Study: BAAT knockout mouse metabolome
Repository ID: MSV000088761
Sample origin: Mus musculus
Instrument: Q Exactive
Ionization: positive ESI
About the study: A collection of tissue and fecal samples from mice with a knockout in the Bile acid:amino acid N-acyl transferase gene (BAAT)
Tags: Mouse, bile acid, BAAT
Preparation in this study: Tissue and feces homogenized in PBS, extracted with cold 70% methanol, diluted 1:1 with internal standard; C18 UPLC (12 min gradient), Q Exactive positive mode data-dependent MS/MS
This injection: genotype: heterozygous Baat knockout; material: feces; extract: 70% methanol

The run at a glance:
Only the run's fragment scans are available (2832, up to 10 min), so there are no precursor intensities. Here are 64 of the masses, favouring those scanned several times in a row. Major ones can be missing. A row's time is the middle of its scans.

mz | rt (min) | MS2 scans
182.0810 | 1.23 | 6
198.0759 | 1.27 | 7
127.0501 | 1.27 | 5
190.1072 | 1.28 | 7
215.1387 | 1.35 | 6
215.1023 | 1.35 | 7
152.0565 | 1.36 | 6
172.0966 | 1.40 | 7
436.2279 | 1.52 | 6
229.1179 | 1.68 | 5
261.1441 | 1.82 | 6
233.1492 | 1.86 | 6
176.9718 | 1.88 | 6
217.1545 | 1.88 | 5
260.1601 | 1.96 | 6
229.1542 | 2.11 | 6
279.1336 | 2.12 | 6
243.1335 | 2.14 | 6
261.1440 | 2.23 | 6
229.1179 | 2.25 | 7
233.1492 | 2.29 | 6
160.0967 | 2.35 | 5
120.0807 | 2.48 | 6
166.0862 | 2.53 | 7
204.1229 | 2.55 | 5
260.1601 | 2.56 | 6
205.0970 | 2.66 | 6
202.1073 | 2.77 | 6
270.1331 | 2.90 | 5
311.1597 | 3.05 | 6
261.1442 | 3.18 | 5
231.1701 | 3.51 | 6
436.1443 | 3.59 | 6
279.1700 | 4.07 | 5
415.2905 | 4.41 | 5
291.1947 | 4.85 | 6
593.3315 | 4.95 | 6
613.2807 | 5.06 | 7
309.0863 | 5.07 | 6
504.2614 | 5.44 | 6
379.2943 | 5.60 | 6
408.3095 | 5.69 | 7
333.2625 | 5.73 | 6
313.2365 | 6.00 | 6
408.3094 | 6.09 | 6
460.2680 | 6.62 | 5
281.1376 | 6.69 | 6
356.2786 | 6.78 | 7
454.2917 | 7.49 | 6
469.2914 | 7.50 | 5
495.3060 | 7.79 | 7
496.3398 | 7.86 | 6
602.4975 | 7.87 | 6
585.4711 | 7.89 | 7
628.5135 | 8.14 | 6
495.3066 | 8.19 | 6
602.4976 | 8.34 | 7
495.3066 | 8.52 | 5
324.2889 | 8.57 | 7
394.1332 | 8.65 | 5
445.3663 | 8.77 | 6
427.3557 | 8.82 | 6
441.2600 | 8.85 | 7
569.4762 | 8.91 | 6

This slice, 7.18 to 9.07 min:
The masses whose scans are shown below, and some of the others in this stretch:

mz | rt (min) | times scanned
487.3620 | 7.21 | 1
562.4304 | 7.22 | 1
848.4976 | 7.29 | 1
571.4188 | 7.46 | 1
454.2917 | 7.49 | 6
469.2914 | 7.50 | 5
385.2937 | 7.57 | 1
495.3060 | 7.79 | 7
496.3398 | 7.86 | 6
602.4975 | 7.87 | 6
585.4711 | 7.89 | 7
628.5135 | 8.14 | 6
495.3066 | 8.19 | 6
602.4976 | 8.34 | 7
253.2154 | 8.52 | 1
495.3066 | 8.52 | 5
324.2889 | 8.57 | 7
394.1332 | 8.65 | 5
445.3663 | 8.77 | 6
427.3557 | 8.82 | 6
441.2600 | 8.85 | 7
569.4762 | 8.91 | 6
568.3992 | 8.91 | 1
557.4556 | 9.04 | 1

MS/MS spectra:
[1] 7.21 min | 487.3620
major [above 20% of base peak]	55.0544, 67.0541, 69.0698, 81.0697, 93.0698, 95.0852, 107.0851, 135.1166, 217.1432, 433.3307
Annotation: Likely formula C27H50O7 ([M+H]+, ion C27H51O7+). (p = 0.95).
Peak formulas, by exact mass: 55.0544 C4H7+; 67.0541 C5H7+; 69.0698 C5H9+; 81.0697 C6H9+; 93.0698 C7H9+; 95.0852 C7H11+; 107.0851 C8H11+; 135.1166 C10H15+; 217.1432 C11H21O4+; 433.3307 C27H45O4+ (3 H2O lost)

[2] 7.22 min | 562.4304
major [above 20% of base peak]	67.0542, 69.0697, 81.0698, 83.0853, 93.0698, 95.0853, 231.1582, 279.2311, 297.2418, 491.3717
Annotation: Likely formula C30H56O8 ([M+NH4]+, ion C30H60NO8+). (p = 0.99).
Peak formulas, by exact mass: 67.0542 C5H7+; 69.0697 C5H9+; 81.0698 C6H9+; 83.0853 C6H11+; 93.0698 C7H9+; 95.0853 C7H11+; 231.1582 C12H23O4+; 279.2311 C18H31O2+; 297.2418 C18H33O3+; 491.3717 C30H51O5+

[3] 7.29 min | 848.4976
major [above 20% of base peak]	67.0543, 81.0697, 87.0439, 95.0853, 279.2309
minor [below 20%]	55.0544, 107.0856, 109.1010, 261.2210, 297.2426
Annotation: By mass alone: 109.1010 C8H13+, 107.0856 C8H11+, 95.0853 C7H11+, 87.0439 C4H7O2+, 81.0697 C6H9+, 67.0543 C5H7+, 55.0544 C4H7+.

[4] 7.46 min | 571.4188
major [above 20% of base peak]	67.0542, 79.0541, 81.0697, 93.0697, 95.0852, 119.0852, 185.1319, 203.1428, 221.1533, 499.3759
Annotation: Likely formula C32H58O8 ([M+H]+, ion C32H59O8+). (p = 0.73).
Peak formulas, by exact mass: 67.0542 C5H7+; 79.0541 C6H7+; 81.0697 C6H9+; 93.0697 C7H9+; 95.0852 C7H11+; 119.0852 C9H11+; 185.1319 C14H17+; 203.1428 C14H19O+; 221.1533 C14H21O2+; 499.3759 C32H51O4+

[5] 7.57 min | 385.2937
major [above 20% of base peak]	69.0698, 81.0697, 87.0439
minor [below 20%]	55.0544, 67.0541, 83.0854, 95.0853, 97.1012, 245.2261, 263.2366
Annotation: Likely formula C22H40O5 ([M+H]+, ion C22H41O5+). (p = 0.73).
Peak formulas, by exact mass: 55.0544 C4H7+; 67.0541 C5H7+; 69.0698 C5H9+; 81.0697 C6H9+; 83.0854 C6H11+; 87.0439 C4H7O2+; 95.0853 C7H11+; 97.1012 C7H13+; 263.2366 C18H31O+

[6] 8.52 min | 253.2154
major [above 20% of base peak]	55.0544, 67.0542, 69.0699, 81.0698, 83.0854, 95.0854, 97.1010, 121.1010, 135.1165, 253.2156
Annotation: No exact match. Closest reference: FA 18:1;O2 ([M+H-H2O]+ 297.2424), shifted by -44.0262 (-C2H4O). Ion formula C16H29O2+. The formula is firmer than the structure.
Peak formulas, by exact mass: 55.0544 C4H7+; 67.0542 C5H7+; 69.0699 C5H9+; 81.0698 C6H9+; 83.0854 C6H11+; 95.0854 C7H11+; 97.1010 C7H13+; 121.1010 C9H13+; 135.1165 C10H15+; 253.2156 C16H29O2+ precursor

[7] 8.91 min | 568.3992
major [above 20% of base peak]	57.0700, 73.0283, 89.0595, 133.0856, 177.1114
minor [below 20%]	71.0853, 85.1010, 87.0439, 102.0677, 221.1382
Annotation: By mass alone: 133.0856 C6H13O3+, 89.0595 C4H9O2+, 87.0439 C4H7O2+, 85.1010 C6H13+, 73.0283 C3H5O2+, 71.0853 C5H11+, 57.0700 C4H9+.

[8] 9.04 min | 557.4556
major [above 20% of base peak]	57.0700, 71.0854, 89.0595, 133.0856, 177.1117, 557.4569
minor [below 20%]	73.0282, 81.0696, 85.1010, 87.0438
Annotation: Tentative composition C36H61O4+. This scan alone may not settle the call. (p = 0.86).
Peak formulas, by exact mass: 57.0700 C4H9+; 71.0854 C5H11+; 73.0282 C3H5O2+; 81.0696 C6H9+; 85.1010 C6H13+; 87.0438 C4H7O2+; 557.4569 C36H61O4+ precursor

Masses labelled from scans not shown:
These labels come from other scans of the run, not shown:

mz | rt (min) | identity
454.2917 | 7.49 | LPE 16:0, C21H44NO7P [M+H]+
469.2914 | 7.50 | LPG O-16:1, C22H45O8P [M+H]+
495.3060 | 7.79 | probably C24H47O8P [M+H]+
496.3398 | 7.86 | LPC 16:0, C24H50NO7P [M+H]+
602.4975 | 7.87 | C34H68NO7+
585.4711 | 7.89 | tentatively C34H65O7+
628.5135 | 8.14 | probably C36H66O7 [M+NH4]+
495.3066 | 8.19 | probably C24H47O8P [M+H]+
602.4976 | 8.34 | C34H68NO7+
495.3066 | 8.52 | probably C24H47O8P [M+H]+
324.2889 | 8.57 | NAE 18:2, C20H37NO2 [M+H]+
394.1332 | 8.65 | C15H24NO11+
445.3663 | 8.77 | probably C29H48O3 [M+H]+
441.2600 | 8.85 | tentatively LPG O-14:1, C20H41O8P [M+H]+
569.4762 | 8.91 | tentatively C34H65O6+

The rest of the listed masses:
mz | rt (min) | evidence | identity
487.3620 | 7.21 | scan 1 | probably C27H50O7 [M+H]+
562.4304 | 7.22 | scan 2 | probably C30H56O8 [M+NH4]+
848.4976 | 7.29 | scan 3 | no label
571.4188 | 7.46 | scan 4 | probably C32H58O8 [M+H]+
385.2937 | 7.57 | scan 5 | probably C22H40O5 [M+H]+
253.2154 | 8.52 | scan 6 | C16H29O2+
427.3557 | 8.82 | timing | probably [M+H-H2O]+ of the molecule that gives 445.3663 (C29H48O3)
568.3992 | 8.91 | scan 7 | no label
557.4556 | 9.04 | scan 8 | tentatively C36H61O4+

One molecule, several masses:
- At 8.77 min, 2 masses probably come from one molecule, C29H48O3: 445.3663 [M+H]+ and 427.3557 [M+H-H2O]+.